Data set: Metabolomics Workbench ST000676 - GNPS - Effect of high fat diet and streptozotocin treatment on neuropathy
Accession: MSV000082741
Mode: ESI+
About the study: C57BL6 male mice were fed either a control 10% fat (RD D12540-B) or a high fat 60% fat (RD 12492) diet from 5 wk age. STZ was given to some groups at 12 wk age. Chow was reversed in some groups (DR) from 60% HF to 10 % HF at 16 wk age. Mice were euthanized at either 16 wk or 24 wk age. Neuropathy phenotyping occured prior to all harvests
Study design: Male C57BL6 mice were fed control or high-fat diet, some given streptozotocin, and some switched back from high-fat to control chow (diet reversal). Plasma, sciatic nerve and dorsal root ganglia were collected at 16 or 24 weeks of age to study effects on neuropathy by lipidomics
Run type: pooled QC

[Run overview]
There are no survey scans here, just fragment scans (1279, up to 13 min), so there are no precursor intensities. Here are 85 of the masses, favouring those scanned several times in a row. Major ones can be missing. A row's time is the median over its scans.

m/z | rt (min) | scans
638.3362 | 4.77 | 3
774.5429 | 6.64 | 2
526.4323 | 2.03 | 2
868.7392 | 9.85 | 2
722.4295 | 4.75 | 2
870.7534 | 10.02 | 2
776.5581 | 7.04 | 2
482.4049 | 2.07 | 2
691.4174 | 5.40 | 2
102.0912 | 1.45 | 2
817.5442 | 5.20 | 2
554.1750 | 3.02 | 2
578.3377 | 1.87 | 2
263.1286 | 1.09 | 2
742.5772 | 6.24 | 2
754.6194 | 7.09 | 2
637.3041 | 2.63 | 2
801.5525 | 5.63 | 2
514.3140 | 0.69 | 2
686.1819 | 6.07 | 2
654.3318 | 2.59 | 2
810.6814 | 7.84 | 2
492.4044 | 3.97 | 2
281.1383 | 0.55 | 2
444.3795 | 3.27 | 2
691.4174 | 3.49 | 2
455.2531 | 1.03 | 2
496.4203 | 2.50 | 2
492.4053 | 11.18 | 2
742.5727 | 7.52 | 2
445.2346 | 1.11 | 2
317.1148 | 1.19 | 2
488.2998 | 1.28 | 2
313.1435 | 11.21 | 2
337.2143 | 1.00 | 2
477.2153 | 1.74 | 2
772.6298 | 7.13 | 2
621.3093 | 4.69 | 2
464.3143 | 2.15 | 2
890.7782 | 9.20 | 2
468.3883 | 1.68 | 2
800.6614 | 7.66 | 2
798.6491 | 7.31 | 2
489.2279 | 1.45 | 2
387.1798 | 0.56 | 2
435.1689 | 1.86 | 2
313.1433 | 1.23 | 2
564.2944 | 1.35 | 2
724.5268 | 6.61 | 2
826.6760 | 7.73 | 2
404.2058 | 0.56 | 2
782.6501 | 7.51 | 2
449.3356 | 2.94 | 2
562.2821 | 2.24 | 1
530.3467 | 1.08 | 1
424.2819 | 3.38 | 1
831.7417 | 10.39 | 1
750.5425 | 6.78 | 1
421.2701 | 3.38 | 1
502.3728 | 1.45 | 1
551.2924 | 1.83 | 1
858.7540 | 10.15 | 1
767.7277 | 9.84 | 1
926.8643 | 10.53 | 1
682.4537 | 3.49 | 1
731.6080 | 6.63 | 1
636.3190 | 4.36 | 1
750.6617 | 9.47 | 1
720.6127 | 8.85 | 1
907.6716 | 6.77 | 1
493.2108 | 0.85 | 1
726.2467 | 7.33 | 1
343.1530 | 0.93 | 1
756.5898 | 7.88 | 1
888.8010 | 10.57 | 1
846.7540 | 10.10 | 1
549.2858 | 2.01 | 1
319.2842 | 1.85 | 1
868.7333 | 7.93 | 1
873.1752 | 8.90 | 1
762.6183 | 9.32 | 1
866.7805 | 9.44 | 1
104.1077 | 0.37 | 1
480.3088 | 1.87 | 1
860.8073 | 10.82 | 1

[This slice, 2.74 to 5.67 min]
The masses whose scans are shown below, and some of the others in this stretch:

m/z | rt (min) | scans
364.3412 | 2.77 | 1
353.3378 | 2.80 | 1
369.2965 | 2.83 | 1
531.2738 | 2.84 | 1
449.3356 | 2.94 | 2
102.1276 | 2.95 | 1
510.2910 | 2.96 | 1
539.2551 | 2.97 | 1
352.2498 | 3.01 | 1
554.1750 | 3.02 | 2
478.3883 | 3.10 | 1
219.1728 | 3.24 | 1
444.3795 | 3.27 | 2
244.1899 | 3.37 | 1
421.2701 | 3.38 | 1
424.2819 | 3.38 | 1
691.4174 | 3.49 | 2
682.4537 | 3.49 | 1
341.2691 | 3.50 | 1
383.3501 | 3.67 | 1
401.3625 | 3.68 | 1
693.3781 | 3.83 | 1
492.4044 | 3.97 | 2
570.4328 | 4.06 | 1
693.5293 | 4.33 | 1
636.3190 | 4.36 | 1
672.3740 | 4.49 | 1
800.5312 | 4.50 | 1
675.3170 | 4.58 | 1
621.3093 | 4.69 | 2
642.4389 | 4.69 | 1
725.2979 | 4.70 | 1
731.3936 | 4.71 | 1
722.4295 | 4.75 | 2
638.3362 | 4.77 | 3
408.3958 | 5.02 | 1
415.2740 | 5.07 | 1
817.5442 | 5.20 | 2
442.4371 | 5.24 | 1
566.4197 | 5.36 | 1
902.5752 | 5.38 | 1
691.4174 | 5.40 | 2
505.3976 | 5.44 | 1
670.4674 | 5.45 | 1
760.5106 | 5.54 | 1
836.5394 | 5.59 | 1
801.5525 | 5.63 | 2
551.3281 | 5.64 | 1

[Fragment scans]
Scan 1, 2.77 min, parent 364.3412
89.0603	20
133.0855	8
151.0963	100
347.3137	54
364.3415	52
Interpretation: Likely 2-[2-(2-tetradecoxyethoxy)ethoxy]ethanol, CCCCCCCCCCCCCCOCCOCCOCCO or a close isomer (C20H42O4, [M+NH4]+). Likely class: Organooxygen compounds.
Assigned peaks:
  151.0963: C6H15O4+
  347.3137: C20H43O4+ (NH3 lost)
  364.3415: C20H46NO4+ (precursor)

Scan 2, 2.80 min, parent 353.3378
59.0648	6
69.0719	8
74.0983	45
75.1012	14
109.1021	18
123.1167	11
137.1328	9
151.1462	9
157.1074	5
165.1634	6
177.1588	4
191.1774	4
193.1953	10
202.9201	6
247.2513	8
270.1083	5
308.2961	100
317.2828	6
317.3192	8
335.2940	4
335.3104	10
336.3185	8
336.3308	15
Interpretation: By mass alone: 137.1328 C10H17+, 123.1167 C9H15+.

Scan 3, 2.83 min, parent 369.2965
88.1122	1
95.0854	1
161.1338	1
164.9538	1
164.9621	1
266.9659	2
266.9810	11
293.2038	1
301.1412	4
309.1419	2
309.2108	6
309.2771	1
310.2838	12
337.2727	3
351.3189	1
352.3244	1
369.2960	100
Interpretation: Comes out with scan 1, and the two masses fit one molecule, C20H42O4, as [M+NH4]+ there and [M+Na]+ here. So this ion is probably C20H42NaO4+.

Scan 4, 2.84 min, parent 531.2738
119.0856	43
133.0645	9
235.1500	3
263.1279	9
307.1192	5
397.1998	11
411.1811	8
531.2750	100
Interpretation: Ion formula probably C33H39O6+. Another ion of the same compound would help confirm this.
Assigned peaks:
  119.0856: C9H11+
  133.0645: C9H9O+
  263.1279: C15H19O4+
  397.1998: C24H29O5+ (C9H10O lost)
  411.1811: C24H27O6+ (C9H12 lost)
  531.2750: C33H39O6+ (precursor)

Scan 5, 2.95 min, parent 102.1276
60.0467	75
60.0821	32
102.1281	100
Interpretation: Ion formula probably C6H16N+.

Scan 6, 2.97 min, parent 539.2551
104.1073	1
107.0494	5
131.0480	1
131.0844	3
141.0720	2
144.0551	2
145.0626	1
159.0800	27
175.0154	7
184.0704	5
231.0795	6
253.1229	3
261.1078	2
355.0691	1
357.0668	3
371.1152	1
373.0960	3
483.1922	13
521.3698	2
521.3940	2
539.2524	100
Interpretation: Precursor loses C4H8 to 483.1922. By mass alone: 144.0551 C8H6N3+, 131.0844 C10H11+, 107.0494 C7H7O+.

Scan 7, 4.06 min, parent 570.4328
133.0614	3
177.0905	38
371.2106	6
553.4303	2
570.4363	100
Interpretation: Candidate ion formulas, none certain: C30H61NNaO7+ 0.10.

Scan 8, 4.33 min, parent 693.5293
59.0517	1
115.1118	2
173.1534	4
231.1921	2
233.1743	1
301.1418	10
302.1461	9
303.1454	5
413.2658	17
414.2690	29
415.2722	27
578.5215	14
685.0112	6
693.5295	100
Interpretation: By mass alone: 173.1534 C10H21O2+, 115.1118 C7H15O+.

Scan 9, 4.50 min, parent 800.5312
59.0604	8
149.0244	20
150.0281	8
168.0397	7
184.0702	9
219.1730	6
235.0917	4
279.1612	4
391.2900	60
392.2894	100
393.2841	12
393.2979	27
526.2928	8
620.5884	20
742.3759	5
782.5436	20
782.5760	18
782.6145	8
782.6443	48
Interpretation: By mass alone: 168.0397 C6H6N3O3+, 59.0604 C2H7N2+.

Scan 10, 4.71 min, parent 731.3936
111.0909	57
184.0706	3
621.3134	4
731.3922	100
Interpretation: Ion formula probably C41H52N6NaO5+. A better scan would help confirm this.
Assigned peaks:
  111.0909: C6H11N2+
  184.0706: C7H10N3O3+
  621.3134: C34H42N6NaO4+ (C7H10O lost)
  731.3922: C41H52N6NaO5+ (precursor)
Chance of each structure for C41H52N6O5 [M+Na]+:
  Palinavir, CC(C)C(NC(=O)c1ccc2ccccc2n1)C(=O)NC(Cc1ccccc1)C(O)CN1CCC(OCc2ccncc2)CC1C(=O)NC(C)(C)C 15%
  other 85%

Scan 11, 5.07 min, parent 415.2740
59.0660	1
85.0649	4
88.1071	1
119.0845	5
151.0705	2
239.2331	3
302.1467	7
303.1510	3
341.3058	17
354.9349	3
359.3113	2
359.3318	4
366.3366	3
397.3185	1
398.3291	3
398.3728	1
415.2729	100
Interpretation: By mass alone: 119.0845 C9H11+, 85.0649 C5H9O+.

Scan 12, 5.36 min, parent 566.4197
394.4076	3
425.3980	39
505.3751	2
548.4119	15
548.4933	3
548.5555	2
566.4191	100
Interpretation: Ion formula probably C29H61NO7P+. A better scan would help confirm this.
Assigned peaks:
  425.3980: C27H53O3+ (C2H8NO4P lost)
  566.4191: C29H61NO7P+ (precursor)

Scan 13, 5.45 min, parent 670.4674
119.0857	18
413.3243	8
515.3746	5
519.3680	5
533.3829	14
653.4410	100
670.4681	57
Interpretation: Ion formula probably C40H64NO7+.
Assigned peaks:
  119.0857: C9H11+
  413.3243: C24H45O5+
  515.3746: C32H51O5+ (C8H13NO2 lost)
  519.3680: C31H51O6+ (C9H13NO lost)
  533.3829: C32H53O6+ (C8H11NO lost)
  653.4410: C40H61O7+ (NH3 lost)
  670.4681: C40H64NO7+ (precursor)

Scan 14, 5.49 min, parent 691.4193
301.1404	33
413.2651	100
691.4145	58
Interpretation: Ion formula probably C40H60NaO8+. A better scan would help confirm this.
Assigned peaks:
  301.1404: C16H22NaO4+
  413.2651: C24H38NaO4+
  691.4145: C40H60NaO8+ (precursor)

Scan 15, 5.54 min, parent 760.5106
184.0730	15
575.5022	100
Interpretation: [M+H]+ of PS 34:2, C40H74NO10P.
Assigned peaks:
  184.0730: C5H15NO4P+
  575.5022: C37H67O4+ (C3H8NO6P lost)

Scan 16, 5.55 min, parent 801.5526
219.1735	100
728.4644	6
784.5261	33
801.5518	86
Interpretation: [M+NH4]+ of C48H69N3O6; best candidate, uncertain: Irganox 3114, CC(C)(C)c1cc(Cn2c(=O)n(Cc3cc(C(C)(C)C)c(O)c(C(C)(C)C)c3)c(=O)n(Cc3cc(C(C)(C)C)c(O)c(C(C)(C)C)c3)c2=O)cc(C(C)(C)C)c1O. Likely class: Benzene and substituted derivatives.
Assigned peaks:
  219.1735: C15H23O+
  728.4644: C44H62N3O6+ (C4H11N lost)
  784.5261: C48H70N3O6+ (NH3 lost)
  801.5518: C48H73N4O6+ (precursor)
Chance of each structure for C48H69N3O6 [M+NH4]+:
  Irganox 3114, CC(C)(C)c1cc(Cn2c(=O)n(Cc3cc(C(C)(C)C)c(O)c(C(C)(C)C)c3)c(=O)n(Cc3cc(C(C)(C)C)c(O)c(C(C)(C)C)c3)c2=O)cc(C(C)(C)C)c1O 66%
  other 34%

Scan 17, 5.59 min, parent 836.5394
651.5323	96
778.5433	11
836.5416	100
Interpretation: [M+H]+ of PS 40:6, C46H78NO10P (rule-based lipid annotation).

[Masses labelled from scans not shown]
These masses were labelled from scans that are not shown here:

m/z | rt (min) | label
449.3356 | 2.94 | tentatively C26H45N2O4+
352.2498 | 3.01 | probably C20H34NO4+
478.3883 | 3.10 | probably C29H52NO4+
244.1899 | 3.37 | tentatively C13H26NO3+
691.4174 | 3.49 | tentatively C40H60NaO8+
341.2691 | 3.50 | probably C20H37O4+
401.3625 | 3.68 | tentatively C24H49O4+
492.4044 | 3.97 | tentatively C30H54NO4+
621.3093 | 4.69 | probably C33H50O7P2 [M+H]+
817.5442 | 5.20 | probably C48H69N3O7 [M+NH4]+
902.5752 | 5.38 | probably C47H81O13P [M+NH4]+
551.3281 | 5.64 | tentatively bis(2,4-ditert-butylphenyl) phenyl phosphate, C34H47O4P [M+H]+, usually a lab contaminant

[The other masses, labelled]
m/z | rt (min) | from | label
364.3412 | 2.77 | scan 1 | likely 2-[2-(2-tetradecoxyethoxy)ethoxy]ethanol or an isomer, C20H42O4 [M+NH4]+, usually a lab contaminant
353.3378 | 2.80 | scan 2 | unassigned
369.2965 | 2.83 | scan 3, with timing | probably [M+Na]+ of the molecule that gives 364.3412 (likely 2-[2-(2-tetradecoxyethoxy)ethoxy]ethanol or an isomer), usually a lab contaminant
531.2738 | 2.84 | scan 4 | tentatively C33H39O6+
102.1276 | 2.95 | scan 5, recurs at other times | tentatively C6H16N+ (perhaps background, or a peak's tail)
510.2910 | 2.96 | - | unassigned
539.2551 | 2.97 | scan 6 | unassigned
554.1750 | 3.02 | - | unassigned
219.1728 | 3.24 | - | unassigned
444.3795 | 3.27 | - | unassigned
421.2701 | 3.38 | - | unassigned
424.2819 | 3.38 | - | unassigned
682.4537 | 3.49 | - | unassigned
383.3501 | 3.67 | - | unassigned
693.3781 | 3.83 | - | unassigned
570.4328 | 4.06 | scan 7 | unassigned
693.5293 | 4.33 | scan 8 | unassigned
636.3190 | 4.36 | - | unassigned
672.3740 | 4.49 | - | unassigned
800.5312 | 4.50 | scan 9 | unassigned
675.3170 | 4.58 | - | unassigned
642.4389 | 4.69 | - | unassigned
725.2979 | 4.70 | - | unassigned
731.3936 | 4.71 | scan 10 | tentatively C41H52N6NaO5+
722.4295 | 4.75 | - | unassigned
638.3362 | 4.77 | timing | probably [M+NH4]+ of the molecule that gives 621.3093 (C33H50O7P2)
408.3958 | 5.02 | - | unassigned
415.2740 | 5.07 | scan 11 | unassigned
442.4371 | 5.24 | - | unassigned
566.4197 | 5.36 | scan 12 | tentatively C29H61NO7P+
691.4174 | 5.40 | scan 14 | tentatively C40H60NaO8+
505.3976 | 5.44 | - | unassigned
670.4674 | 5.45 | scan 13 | tentatively C40H64NO7+
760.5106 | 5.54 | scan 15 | PS 34:2, C40H74NO10P [M+H]+
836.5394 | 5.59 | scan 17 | PS 40:6, C46H78NO10P [M+H]+
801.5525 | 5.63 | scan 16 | tentatively Irganox 3114, C48H69N3O6 [M+NH4]+, usually a lab contaminant

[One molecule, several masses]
- At 2.77 min, 2 masses probably come from one molecule, likely 2-[2-(2-tetradecoxyethoxy)ethoxy]ethanol or an isomer (C20H42O4), usually a lab contaminant: 364.3412 [M+NH4]+ and 369.2965 [M+Na]+.
- At 4.69 min, 2 masses probably come from one molecule, C33H50O7P2: 621.3093 [M+H]+ and 638.3362 [M+NH4]+.